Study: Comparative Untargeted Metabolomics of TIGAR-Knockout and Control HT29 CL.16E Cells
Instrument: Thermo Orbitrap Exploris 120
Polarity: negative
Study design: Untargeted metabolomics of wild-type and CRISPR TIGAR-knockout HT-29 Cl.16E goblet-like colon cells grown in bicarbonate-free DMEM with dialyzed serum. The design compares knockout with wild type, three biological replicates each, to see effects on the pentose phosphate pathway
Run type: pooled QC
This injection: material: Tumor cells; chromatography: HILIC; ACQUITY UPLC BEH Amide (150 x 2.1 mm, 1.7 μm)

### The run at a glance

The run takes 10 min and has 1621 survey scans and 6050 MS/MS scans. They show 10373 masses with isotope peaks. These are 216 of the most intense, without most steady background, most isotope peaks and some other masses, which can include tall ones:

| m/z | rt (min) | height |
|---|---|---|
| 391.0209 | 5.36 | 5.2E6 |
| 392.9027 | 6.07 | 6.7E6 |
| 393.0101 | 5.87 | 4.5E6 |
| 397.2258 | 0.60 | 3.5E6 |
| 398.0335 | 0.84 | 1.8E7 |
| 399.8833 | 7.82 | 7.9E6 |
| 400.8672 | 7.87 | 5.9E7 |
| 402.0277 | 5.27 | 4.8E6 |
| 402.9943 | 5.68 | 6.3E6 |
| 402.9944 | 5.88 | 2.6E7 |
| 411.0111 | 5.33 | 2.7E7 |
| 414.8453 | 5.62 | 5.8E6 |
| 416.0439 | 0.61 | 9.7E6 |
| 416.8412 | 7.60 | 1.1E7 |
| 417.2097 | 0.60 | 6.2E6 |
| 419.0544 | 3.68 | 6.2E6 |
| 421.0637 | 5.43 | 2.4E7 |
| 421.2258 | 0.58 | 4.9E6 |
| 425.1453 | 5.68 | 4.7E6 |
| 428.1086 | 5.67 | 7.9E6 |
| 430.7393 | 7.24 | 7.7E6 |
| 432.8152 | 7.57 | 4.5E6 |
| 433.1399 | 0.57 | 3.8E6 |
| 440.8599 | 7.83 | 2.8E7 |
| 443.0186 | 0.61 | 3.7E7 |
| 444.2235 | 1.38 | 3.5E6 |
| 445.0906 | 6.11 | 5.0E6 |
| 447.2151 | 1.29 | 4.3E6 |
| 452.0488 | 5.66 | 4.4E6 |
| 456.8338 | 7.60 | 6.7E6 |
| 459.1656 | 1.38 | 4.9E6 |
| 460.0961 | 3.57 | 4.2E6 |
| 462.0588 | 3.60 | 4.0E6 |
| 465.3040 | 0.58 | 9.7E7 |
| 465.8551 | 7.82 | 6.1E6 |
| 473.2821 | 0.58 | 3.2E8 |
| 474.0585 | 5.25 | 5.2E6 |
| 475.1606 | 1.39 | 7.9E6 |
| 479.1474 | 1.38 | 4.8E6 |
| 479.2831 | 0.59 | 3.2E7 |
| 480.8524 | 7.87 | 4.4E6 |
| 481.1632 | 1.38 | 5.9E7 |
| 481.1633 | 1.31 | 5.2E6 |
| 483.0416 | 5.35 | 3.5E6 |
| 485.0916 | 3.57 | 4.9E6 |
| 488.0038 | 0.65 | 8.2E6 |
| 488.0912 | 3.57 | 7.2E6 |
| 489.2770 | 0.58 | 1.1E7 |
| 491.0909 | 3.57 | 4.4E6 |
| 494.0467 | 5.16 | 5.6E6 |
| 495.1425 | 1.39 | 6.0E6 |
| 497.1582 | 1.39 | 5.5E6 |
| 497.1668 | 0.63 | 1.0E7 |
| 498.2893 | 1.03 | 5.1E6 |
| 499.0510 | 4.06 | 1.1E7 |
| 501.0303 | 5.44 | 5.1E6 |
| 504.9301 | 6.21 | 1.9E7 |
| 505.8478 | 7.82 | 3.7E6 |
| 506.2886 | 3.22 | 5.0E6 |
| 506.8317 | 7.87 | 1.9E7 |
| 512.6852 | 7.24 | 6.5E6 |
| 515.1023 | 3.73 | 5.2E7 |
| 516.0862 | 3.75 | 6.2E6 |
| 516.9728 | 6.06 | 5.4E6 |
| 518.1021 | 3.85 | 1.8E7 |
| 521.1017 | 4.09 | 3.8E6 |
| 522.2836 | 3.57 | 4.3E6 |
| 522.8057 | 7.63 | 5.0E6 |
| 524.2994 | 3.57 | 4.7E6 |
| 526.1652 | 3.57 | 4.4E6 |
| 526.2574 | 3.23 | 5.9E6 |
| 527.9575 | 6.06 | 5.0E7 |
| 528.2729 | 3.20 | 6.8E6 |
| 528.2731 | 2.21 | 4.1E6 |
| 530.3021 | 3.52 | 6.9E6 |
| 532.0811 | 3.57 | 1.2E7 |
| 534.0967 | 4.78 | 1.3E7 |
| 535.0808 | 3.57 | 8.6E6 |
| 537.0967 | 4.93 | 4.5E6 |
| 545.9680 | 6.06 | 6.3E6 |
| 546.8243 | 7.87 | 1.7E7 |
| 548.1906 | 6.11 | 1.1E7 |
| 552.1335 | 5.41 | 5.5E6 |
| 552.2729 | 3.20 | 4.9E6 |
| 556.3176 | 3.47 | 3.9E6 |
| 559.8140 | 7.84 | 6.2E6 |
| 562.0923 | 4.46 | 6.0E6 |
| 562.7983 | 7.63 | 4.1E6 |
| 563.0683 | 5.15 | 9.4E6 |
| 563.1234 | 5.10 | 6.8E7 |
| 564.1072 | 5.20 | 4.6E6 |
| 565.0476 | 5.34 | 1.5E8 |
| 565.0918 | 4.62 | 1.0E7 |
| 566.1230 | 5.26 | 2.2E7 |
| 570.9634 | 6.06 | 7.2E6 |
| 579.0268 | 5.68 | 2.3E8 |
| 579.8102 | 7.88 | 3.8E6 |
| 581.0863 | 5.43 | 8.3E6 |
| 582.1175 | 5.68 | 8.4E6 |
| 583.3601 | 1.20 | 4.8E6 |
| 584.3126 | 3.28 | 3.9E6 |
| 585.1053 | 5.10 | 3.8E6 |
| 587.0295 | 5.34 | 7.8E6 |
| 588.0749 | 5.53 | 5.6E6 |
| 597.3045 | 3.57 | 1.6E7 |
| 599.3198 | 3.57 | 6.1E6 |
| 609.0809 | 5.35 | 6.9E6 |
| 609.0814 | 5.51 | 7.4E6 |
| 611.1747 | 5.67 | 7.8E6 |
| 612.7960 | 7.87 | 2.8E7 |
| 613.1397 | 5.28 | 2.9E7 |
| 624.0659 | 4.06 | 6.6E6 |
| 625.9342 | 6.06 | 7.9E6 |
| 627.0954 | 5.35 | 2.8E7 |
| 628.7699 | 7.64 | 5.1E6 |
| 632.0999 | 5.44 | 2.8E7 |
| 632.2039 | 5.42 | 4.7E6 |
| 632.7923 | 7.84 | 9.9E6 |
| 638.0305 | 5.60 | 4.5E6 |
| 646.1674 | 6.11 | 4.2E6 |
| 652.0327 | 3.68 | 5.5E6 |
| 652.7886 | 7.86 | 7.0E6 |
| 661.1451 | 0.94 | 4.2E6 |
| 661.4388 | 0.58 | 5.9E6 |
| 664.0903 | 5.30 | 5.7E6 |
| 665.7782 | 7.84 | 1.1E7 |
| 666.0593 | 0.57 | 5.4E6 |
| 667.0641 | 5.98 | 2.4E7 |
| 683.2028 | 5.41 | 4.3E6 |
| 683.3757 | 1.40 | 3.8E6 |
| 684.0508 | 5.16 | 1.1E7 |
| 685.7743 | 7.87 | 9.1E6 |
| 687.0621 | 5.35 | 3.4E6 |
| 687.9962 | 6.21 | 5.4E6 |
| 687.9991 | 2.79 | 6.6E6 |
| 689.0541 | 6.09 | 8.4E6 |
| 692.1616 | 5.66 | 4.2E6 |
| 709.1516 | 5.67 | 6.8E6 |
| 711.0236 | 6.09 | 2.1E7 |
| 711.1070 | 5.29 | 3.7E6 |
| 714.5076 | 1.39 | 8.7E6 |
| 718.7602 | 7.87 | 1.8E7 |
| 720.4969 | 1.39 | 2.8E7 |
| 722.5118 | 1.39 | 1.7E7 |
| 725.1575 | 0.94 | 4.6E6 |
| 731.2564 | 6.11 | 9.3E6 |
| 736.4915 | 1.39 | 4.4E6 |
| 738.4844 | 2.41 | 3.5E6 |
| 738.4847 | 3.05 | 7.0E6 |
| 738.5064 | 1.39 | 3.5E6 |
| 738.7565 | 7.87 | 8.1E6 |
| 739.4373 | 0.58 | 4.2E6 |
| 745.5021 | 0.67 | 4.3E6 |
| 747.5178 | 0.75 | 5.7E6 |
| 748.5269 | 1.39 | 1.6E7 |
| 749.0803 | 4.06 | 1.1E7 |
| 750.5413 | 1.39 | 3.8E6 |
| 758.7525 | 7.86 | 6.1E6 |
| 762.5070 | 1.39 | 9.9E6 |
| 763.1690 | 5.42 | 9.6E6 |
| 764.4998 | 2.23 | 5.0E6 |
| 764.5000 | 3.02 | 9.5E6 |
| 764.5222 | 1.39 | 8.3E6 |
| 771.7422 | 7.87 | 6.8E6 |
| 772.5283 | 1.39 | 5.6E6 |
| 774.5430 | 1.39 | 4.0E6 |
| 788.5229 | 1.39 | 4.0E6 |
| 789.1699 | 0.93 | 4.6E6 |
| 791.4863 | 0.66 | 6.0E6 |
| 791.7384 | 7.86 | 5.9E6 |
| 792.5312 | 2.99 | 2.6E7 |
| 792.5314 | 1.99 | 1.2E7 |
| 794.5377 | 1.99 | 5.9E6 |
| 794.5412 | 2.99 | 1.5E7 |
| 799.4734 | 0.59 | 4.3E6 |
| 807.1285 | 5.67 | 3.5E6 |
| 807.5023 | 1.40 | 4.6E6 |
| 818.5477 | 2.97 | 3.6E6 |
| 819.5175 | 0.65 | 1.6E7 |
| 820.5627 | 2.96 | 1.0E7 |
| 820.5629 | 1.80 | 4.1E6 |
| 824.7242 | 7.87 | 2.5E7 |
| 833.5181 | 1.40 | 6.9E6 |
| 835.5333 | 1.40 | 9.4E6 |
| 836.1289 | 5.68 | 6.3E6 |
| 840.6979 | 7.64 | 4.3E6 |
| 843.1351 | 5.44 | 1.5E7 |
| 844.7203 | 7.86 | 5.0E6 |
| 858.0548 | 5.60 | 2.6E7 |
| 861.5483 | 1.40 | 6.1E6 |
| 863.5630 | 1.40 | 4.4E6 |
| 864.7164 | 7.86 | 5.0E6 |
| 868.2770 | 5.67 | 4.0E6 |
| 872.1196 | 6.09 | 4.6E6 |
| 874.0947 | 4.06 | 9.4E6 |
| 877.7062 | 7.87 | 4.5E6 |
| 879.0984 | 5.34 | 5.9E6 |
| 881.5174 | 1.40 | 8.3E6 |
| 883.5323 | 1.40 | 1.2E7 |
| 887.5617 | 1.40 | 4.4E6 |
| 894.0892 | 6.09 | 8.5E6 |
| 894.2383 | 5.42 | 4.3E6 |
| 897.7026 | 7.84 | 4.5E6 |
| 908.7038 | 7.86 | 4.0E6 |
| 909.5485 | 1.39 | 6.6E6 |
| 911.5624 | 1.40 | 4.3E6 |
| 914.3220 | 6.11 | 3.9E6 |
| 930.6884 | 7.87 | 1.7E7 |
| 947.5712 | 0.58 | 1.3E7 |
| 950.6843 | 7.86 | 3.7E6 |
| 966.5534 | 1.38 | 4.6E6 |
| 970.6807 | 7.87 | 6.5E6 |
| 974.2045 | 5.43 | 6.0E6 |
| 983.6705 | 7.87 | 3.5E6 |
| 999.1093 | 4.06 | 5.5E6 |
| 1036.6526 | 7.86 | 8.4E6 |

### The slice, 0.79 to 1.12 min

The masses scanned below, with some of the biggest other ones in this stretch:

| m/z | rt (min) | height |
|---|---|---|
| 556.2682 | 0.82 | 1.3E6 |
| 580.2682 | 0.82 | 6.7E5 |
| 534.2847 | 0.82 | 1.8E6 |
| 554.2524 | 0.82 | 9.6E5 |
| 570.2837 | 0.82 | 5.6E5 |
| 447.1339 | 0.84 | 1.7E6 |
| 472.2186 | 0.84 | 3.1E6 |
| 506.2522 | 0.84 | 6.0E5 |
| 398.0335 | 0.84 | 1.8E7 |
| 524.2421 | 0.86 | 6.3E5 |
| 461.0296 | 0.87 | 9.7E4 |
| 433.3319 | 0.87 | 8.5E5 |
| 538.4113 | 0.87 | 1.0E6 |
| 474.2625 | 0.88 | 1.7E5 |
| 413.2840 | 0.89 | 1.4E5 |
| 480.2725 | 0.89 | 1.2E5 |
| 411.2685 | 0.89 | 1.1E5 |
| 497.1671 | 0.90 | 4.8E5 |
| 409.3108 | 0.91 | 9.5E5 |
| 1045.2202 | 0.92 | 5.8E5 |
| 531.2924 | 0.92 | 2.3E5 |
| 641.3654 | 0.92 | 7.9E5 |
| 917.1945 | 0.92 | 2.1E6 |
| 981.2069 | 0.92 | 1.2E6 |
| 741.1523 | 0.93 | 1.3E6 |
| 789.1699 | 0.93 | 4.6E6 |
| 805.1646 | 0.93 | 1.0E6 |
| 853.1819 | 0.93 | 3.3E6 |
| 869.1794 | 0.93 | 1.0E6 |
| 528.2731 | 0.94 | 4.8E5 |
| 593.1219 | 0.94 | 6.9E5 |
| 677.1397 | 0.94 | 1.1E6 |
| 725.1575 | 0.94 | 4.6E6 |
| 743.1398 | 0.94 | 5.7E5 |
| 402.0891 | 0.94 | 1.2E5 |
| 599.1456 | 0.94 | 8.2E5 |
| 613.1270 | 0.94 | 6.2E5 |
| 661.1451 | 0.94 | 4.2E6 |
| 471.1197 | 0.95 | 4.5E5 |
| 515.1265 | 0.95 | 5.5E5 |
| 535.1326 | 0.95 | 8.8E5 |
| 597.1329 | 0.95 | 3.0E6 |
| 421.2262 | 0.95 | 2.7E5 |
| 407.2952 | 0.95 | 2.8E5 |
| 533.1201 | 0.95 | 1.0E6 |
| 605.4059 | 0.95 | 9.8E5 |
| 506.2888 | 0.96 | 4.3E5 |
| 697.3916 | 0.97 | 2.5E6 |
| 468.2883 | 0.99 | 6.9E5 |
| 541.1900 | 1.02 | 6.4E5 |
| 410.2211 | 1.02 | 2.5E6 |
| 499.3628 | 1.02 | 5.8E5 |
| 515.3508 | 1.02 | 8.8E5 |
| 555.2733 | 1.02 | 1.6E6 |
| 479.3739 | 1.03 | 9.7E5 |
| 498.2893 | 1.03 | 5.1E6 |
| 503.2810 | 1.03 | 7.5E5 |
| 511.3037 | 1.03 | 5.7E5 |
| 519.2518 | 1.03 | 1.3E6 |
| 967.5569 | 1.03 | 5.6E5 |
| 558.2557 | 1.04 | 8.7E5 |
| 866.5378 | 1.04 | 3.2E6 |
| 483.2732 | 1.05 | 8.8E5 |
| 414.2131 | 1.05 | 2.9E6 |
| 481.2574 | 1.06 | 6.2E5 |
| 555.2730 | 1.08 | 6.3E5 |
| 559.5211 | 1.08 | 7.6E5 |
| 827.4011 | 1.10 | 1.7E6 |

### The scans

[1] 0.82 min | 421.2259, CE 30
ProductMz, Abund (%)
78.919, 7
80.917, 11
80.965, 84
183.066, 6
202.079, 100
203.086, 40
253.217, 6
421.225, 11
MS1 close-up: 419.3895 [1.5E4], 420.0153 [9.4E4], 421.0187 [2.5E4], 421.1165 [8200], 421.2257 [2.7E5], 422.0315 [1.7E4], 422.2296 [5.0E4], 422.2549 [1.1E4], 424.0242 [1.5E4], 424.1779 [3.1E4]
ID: The ion is C20H37O7S-.
Peak formulas, by exact mass:
421.225: precursor
253.217: C16H29O2-
183.066: C9H11O4-
80.965: HO3S-

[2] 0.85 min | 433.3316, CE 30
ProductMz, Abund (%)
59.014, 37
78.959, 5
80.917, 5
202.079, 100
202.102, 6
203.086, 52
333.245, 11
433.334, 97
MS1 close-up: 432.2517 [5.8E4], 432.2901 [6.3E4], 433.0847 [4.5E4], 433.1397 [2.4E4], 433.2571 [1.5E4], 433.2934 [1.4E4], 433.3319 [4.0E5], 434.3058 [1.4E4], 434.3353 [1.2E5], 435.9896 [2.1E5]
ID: Ranked ion formulas (unconfirmed): C27H45O4-, score 0.88. Top candidate: [M-H]- of C27H46O4.

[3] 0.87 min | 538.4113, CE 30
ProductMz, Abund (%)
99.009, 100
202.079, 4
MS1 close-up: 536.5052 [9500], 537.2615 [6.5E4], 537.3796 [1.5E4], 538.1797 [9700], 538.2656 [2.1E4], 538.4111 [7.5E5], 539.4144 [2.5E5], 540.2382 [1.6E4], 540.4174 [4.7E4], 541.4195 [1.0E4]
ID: Ranked ion formulas (unconfirmed): C31H56NO6-, score 0.79.

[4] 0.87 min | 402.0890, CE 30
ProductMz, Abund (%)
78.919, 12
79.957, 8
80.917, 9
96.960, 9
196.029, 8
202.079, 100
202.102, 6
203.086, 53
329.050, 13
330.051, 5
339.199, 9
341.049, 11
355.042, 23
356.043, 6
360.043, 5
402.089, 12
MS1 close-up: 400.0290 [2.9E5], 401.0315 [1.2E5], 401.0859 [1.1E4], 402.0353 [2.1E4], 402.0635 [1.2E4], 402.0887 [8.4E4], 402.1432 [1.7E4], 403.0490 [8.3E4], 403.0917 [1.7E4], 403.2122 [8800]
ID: Ranked ion formulas (unconfirmed): C15H21N3O6PS-, score 0.14.

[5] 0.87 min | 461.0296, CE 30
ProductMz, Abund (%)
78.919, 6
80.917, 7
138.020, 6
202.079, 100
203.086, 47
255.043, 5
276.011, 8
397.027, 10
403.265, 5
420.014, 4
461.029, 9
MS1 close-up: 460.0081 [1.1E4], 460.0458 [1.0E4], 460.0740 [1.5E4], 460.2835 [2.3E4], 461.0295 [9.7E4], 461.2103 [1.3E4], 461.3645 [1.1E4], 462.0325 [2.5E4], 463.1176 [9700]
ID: Reads as copper adduct ion (CuC18H22O8S-).

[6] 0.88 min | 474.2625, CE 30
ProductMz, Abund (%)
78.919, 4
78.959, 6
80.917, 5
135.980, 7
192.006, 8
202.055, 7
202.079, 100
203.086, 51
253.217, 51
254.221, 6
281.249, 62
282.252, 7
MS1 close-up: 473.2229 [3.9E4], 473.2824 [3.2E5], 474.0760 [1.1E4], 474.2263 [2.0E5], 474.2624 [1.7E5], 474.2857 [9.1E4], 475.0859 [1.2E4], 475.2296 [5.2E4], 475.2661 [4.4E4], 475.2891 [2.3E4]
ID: Ranked ion formulas (unconfirmed): C23H41NO7P-, score 0.90. Top candidate: [M-H]- of C23H42NO7P. Assuming C23H41NO7P-: assigned ions: 281.249 C18H33O2-, 253.217 C16H29O2-, 192.006 C5H7NO5P-, 135.980 C2H3NO4P-, 78.959 O3P-. The spectrum may be mixed.

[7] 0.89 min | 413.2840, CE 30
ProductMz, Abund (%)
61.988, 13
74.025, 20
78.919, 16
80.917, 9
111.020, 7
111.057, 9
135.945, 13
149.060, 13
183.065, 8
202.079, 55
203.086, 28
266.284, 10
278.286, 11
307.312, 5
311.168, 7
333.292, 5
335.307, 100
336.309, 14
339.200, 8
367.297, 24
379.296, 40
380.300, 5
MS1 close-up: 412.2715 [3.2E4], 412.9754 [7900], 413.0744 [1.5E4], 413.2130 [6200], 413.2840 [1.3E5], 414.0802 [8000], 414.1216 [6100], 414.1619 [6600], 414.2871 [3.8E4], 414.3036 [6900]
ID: Precursor loses H2S to 379.296. Ranked ion formulas (unconfirmed): C22H41N2O3S-, score 0.29.

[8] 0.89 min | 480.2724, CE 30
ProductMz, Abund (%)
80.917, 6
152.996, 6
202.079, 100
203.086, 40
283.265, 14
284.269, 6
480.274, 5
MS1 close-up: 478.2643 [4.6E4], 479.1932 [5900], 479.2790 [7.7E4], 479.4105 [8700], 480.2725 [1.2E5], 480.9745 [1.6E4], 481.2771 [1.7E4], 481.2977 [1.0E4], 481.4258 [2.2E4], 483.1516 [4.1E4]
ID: Ion C22H43NO8P-; neutral C22H44NO8P, RDBE 2; structure open.
Peak formulas, by exact mass:
480.274: precursor
283.265: C18H35O2-
152.996: C3H6O5P-

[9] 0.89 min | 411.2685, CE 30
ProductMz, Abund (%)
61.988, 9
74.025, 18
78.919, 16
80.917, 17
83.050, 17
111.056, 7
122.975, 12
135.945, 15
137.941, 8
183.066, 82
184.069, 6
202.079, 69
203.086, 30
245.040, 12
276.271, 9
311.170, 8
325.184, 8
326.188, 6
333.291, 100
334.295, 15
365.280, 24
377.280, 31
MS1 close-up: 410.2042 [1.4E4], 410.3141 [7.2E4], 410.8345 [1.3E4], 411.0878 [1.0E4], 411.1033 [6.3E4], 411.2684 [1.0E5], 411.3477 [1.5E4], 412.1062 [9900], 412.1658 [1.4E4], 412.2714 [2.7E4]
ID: Precursor loses H2S to 377.280. The spectrum may be mixed.

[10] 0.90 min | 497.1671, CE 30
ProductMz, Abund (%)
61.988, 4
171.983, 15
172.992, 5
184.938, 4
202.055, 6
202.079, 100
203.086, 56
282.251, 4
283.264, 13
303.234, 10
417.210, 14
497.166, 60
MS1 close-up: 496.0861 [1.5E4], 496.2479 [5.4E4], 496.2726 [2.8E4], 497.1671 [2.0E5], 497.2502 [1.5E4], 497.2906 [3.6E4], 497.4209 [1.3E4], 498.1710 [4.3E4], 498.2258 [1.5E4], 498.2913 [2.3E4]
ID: Ion C24H33O7S2-, likely [M-H]- of C24H34O7S2; structure open. Likely class: Benzene and substituted derivatives. This scan alone may not settle the call.
Candidates for C24H34O7S2 [M-H]-, with the chance of each:
4-dodecyl-2-(4-sulfophenoxy)benzenesulfonic acid, CCCCCCCCCCCCc1ccc(S(=O)(=O)O)c(Oc2ccc(S(=O)(=O)O)cc2)c1, p=0.16
3-dodecyl-4-(4-sulfophenoxy)benzenesulfonic acid, CCCCCCCCCCCCc1cc(S(=O)(=O)O)ccc1Oc1ccc(S(=O)(=O)O)cc1, p=0.05
5-dodecyl-2-(4-sulfophenoxy)benzenesulfonic acid, CCCCCCCCCCCCc1ccc(Oc2ccc(S(=O)(=O)O)cc2)c(S(=O)(=O)O)c1, p=0.05
2-dodecyl-6-(4-sulfophenoxy)benzenesulfonic acid, CCCCCCCCCCCCc1cccc(Oc2ccc(S(=O)(=O)O)cc2)c1S(=O)(=O)O, p=0.04
something else, p=0.70
Peak formulas, by exact mass:
497.166: precursor
417.210: C24H33O4S- (SO3 lost)
303.234: C20H31O2-
172.992: C6H5O4S-
171.983: C6H4O4S-•

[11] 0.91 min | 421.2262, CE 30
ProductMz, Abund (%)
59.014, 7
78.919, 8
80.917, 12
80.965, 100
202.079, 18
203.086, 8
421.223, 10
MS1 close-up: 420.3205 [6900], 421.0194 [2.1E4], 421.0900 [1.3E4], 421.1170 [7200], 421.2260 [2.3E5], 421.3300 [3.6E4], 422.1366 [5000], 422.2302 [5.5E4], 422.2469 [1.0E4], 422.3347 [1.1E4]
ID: [M-H]- of C20H38O7S; probably Docusate, CCCCC(CC)COC(=O)CC(C(=O)OCC(CC)CCCC)S(=O)(=O)O or a near isomer. Likely class: Fatty Acyls.
Candidates for C20H38O7S [M-H]-, with the chance of each:
Docusate, CCCCC(CC)COC(=O)CC(C(=O)OCC(CC)CCCC)S(=O)(=O)O, p=0.26
1,4-dioctoxy-1,4-dioxobutane-2-sulfonic acid, CCCCCCCCOC(=O)CC(C(=O)OCCCCCCCC)S(=O)(=O)O, p=0.06
1,4-di(octan-4-yloxy)-1,4-dioxobutane-2-sulfonic acid, CCCCC(CCC)OC(=O)CC(C(=O)OC(CCC)CCCC)S(=O)(=O)O, p=0.05
2,3-bis(2-ethylhexyl)-2-sulfobutanedioic acid, CCCCC(CC)CC(C(=O)O)C(CC(CC)CCCC)(C(=O)O)S(=O)(=O)O, p=0.04
1,4-di(octan-3-yloxy)-1,4-dioxobutane-2-sulfonic acid, CCCCCC(CC)OC(=O)CC(C(=O)OC(CC)CCCCC)S(=O)(=O)O, p=0.04
something else, p=0.55
Peak formulas, by exact mass:
421.223: precursor
80.965: HO3S-
59.014: C2H3O2-

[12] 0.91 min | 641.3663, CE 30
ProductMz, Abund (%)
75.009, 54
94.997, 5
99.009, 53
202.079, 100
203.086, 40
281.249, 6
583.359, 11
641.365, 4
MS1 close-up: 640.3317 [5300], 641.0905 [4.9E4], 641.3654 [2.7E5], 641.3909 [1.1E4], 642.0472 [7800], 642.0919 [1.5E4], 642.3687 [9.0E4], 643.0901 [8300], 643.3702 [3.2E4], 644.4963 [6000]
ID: Ranked ion formulas (unconfirmed): C32H53N2O11-, score 0.16.

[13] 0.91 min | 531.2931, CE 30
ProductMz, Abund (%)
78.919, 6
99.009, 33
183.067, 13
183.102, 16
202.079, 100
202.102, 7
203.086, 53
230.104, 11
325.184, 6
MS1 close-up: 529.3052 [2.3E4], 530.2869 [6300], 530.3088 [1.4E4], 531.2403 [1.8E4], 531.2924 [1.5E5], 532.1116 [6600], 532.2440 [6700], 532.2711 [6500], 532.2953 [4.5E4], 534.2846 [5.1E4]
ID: Unknown.

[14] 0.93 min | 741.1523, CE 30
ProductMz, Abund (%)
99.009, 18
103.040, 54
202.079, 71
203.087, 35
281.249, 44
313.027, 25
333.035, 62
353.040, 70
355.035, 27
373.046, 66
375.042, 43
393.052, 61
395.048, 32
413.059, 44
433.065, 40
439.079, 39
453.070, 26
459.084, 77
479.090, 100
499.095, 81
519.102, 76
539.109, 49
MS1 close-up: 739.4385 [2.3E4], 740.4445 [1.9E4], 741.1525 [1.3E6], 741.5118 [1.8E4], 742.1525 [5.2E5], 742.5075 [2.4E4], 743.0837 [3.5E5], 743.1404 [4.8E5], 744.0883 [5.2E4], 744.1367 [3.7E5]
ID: Tentative composition C31H33O21-.
Peak formulas, by exact mass:
499.095: C17H23O17-
479.090: C14H23O18-
413.059: C13H17O15-
393.052: C10H17O16-
375.042: C10H15O15-
103.040: C4H7O3-
99.009: C4H3O3-

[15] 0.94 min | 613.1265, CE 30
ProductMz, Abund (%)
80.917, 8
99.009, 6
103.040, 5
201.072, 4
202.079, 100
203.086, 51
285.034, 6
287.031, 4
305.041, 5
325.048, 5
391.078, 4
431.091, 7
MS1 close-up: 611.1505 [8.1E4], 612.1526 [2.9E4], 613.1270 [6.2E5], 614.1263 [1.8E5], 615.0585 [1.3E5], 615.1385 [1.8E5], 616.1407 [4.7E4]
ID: No annotation.

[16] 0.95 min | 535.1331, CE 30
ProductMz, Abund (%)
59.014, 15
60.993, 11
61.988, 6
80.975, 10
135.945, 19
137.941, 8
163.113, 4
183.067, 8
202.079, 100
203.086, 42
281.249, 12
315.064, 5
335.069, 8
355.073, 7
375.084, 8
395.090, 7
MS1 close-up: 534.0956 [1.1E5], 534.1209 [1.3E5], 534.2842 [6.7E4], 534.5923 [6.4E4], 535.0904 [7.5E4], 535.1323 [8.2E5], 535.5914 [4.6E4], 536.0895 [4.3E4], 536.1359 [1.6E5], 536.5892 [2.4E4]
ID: Ranked ion formulas (unconfirmed): C20H28N2O13P-, score 0.32.

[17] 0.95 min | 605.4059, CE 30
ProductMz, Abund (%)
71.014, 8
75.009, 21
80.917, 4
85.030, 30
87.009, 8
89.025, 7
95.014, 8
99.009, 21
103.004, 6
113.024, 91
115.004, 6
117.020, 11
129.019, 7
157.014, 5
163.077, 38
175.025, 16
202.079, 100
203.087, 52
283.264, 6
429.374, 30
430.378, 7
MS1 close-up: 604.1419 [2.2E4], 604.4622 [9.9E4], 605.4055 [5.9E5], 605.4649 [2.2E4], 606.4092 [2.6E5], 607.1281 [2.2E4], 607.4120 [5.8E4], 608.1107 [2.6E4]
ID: Ion C35H57O8-, likely [M-H]- of C35H58O8; structure open.
Candidates for C35H58O8 [M-H]-, with the chance of each:
Cc1c(C)c2c(c(C)c1OC1OC(C(=O)O)C(O)C(O)C1O)CCC(C)(CCCC(C)CCCC(C)CCCC(C)C)O2 (in silico), p=0.19
something else, p=0.81
Peak formulas, by exact mass:
429.374: C29H49O2-
283.264: C18H35O2-
175.025: C6H7O6-
163.077: C10H11O2-
157.014: C6H5O5-
129.019: C5H5O4-
117.020: C4H5O4-
115.004: C4H3O4-
113.024: C5H5O3-
103.004: C3H3O4-
99.009: C4H3O3-
95.014: C5H3O2-
89.025: C3H5O3-
87.009: C3H3O3-
85.030: C4H5O2-
75.009: C2H3O3-
71.014: C3H3O2-

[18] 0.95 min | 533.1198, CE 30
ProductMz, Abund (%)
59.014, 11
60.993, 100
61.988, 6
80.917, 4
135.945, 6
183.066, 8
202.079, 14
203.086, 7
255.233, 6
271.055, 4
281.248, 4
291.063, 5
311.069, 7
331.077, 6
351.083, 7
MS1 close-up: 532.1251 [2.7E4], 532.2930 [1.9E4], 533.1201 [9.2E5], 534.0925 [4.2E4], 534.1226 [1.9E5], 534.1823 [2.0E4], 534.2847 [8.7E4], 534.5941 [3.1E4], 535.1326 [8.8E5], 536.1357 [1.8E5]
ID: Ranked ion formulas (unconfirmed): C27H21N2O10-, score 0.28; C19H25N4O12S-, score 0.10.

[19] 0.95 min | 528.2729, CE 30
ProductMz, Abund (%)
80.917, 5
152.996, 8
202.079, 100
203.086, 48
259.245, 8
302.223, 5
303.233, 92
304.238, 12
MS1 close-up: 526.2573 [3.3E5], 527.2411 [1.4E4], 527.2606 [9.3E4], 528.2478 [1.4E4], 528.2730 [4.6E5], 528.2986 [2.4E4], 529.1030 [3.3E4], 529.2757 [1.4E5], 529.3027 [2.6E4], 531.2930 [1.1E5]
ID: Tentative composition C26H43NO8P-.
Candidates for C26H44NO8P [M-H]-, with the chance of each:
CCCCCC=CCC=CCC=CCC=CCCCC(=O)OC(COC=O)COP(=O)(O)OCCN (in silico), p=0.13
CCCCCC=CCC=CCC=CCC=CCCCC(=O)OCC(COP(=O)(O)OCCN)OC=O (in silico), p=0.03
something else, p=0.84
Peak formulas, by exact mass:
303.233: C20H31O2-
152.996: C3H6O5P-

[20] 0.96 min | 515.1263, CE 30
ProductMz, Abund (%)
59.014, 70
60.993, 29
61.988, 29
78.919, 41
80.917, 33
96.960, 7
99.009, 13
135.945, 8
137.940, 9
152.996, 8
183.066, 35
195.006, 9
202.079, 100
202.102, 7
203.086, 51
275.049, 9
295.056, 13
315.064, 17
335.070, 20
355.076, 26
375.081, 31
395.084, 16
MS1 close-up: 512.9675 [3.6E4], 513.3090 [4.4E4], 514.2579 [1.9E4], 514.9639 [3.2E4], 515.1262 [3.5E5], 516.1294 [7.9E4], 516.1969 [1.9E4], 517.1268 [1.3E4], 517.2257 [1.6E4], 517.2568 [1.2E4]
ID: Unassigned.

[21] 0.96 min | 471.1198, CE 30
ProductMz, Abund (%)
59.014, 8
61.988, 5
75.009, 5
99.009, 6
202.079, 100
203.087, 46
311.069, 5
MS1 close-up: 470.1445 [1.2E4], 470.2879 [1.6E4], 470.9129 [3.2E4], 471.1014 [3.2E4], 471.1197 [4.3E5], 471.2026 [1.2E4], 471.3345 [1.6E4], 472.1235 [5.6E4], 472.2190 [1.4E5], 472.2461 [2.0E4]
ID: No annotation.

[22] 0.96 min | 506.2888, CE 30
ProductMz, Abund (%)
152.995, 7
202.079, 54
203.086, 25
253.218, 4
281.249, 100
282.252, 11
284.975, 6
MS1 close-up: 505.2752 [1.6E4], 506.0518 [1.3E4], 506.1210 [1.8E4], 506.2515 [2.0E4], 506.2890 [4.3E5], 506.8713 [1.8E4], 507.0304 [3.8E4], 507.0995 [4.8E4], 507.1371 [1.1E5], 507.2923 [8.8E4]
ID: Ion C24H45NO8P-, likely [M-H]- of C24H46NO8P; structure open. Likely class: Glycerophospholipids.
Candidates for C24H46NO8P [M-H]-, with the chance of each:
CCCCCCCCC=CCCCCCCCC(=O)OCC(COP(=O)(O)OCCN)OC=O (in silico), p=0.09
CCCCCCCCC=CCCCCCCCC(=O)OC(COC=O)COP(=O)(O)OCCN (in silico), p=0.08
something else, p=0.83
Peak formulas, by exact mass:
281.249: C18H33O2-
253.218: C16H29O2-
152.995: C3H6O5P-

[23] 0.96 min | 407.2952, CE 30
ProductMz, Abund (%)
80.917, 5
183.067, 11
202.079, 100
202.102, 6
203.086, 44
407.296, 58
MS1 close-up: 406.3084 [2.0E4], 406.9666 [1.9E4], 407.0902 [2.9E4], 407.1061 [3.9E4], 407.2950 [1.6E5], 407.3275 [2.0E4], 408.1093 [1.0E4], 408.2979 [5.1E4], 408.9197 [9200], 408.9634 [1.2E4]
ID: Ranked ion formulas (unconfirmed): C28H39O2-, score 0.88. Top candidate: [M-H]- of C28H40O2.

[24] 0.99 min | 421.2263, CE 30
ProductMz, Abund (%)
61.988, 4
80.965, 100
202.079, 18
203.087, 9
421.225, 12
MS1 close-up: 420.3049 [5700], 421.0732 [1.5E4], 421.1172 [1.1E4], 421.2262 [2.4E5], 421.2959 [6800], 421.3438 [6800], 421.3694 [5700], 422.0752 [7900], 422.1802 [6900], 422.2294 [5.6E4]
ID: [M-H]- of C20H38O7S; probably Docusate, CCCCC(CC)COC(=O)CC(C(=O)OCC(CC)CCCC)S(=O)(=O)O or a near isomer. Likely class: Fatty Acyls.
Candidates for C20H38O7S [M-H]-, with the chance of each:
Docusate, CCCCC(CC)COC(=O)CC(C(=O)OCC(CC)CCCC)S(=O)(=O)O, p=0.27
1,4-dioctoxy-1,4-dioxobutane-2-sulfonic acid, CCCCCCCCOC(=O)CC(C(=O)OCCCCCCCC)S(=O)(=O)O, p=0.06
1,4-di(octan-4-yloxy)-1,4-dioxobutane-2-sulfonic acid, CCCCC(CCC)OC(=O)CC(C(=O)OC(CCC)CCCC)S(=O)(=O)O, p=0.05
2,3-bis(2-ethylhexyl)-2-sulfobutanedioic acid, CCCCC(CC)CC(C(=O)O)C(CC(CC)CCCC)(C(=O)O)S(=O)(=O)O, p=0.04
1,4-di(octan-3-yloxy)-1,4-dioxobutane-2-sulfonic acid, CCCCCC(CC)OC(=O)CC(C(=O)OC(CC)CCCCC)S(=O)(=O)O, p=0.04
something else, p=0.54
Peak formulas, by exact mass:
421.225: precursor
80.965: HO3S-

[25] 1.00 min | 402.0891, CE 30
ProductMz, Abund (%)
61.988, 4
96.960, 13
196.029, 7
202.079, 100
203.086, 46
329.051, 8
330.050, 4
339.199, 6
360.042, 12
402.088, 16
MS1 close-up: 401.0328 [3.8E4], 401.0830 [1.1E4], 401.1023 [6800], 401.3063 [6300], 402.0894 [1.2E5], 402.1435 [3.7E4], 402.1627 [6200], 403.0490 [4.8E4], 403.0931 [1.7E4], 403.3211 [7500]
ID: Precursor loses C3H6 to 360.042. Ranked ion formulas (unconfirmed): C15H21N3O6PS-, score 0.19.

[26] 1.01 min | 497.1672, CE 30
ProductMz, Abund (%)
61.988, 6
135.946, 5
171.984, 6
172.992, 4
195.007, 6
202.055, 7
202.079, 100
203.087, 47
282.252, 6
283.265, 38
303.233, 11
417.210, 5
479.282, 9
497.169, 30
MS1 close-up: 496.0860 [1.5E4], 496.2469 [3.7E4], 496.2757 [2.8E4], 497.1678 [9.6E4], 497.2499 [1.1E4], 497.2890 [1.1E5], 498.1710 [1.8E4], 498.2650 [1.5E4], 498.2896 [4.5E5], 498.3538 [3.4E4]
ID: Ion C24H33O7S2-, likely [M-H]- of C24H34O7S2; structure open. Likely class: Benzene and substituted derivatives. This scan alone may not settle the call. The spectrum may be mixed.
Candidates for C24H34O7S2 [M-H]-, with the chance of each:
4-dodecyl-2-(4-sulfophenoxy)benzenesulfonic acid, CCCCCCCCCCCCc1ccc(S(=O)(=O)O)c(Oc2ccc(S(=O)(=O)O)cc2)c1, p=0.16
3-dodecyl-4-(4-sulfophenoxy)benzenesulfonic acid, CCCCCCCCCCCCc1cc(S(=O)(=O)O)ccc1Oc1ccc(S(=O)(=O)O)cc1, p=0.05
5-dodecyl-2-(4-sulfophenoxy)benzenesulfonic acid, CCCCCCCCCCCCc1ccc(Oc2ccc(S(=O)(=O)O)cc2)c(S(=O)(=O)O)c1, p=0.05
2-dodecyl-6-(4-sulfophenoxy)benzenesulfonic acid, CCCCCCCCCCCCc1cccc(Oc2ccc(S(=O)(=O)O)cc2)c1S(=O)(=O)O, p=0.04
something else, p=0.70
Peak formulas, by exact mass:
497.169: precursor
417.210: C24H33O4S- (SO3 lost)
303.233: C20H31O2-
172.992: C6H5O4S-

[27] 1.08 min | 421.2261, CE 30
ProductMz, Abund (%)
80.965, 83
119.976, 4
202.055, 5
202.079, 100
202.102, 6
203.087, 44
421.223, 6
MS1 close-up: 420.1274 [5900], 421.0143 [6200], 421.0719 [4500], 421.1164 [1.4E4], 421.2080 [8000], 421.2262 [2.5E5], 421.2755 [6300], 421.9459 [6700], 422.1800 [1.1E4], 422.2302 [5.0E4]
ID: The ion is C20H37O7S-. Likely class: Fatty Acyls.
Peak formulas, by exact mass:
421.223: precursor
80.965: HO3S-

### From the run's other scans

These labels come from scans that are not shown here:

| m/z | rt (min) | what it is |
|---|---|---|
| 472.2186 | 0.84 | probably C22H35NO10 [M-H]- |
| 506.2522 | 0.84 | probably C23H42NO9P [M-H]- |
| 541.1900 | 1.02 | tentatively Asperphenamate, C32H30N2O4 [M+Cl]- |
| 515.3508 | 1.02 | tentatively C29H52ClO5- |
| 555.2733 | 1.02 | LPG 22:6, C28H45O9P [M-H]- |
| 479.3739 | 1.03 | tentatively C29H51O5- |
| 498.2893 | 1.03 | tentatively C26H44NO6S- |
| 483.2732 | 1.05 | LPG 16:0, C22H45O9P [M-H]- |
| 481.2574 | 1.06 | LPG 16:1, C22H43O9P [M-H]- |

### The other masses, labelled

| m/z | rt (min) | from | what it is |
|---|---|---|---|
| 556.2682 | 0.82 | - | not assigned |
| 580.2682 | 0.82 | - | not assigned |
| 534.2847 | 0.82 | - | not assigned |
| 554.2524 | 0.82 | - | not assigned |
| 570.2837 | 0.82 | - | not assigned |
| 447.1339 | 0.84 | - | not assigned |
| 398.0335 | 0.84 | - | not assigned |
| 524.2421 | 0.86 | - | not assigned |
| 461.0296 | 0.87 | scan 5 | probably a copper adduct ion |
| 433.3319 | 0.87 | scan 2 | not assigned |
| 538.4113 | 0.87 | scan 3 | not assigned |
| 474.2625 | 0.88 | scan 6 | not assigned |
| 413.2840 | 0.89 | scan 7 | not assigned |
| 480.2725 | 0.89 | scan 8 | C22H43NO8P- |
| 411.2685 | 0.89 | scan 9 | not assigned |
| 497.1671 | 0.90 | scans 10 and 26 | probably C24H34O7S2 [M-H]- |
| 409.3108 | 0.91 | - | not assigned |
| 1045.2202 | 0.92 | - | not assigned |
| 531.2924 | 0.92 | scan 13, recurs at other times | not assigned (perhaps background, or a peak's tail) |
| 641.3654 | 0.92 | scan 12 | not assigned |
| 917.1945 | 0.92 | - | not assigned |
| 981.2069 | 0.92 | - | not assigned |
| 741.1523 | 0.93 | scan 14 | tentatively C31H33O21- |
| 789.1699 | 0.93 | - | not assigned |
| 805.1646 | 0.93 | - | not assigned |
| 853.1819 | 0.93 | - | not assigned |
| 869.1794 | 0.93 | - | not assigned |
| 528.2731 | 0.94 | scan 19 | tentatively C26H43NO8P- |
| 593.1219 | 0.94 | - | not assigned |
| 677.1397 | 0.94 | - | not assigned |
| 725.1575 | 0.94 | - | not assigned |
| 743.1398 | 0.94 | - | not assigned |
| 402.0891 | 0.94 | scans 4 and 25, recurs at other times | not assigned (perhaps background, or a peak's tail) |
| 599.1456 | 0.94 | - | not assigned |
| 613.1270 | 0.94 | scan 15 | not assigned |
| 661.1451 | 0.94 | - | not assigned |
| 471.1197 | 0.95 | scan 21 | not assigned |
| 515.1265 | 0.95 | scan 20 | not assigned |
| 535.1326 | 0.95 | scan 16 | not assigned |
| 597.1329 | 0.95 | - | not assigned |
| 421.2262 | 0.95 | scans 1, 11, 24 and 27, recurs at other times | likely Docusate or an isomer, C20H38O7S [M-H]-, usually a lab contaminant (perhaps background, or a peak's tail) |
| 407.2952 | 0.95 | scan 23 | not assigned |
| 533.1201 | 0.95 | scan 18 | not assigned |
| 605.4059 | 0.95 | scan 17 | probably C35H58O8 [M-H]- |
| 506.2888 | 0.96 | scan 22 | probably C24H46NO8P [M-H]- |
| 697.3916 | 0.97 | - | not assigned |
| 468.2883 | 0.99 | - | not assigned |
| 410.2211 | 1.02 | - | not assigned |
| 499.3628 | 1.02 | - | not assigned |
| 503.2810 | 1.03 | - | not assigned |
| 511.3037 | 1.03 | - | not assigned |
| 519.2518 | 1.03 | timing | probably [M+Cl]- of the molecule that gives 483.2732 (LPG 16:0) |
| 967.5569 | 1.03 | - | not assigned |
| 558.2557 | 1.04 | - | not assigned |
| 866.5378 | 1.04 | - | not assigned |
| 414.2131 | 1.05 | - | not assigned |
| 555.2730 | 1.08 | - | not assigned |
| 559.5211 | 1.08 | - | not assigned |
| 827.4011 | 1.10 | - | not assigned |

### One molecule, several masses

- At 1.05 min, 2 masses probably come from one molecule, LPG 16:0 (C22H45O9P): 483.2732 [M-H]- and 519.2518 [M+Cl]-.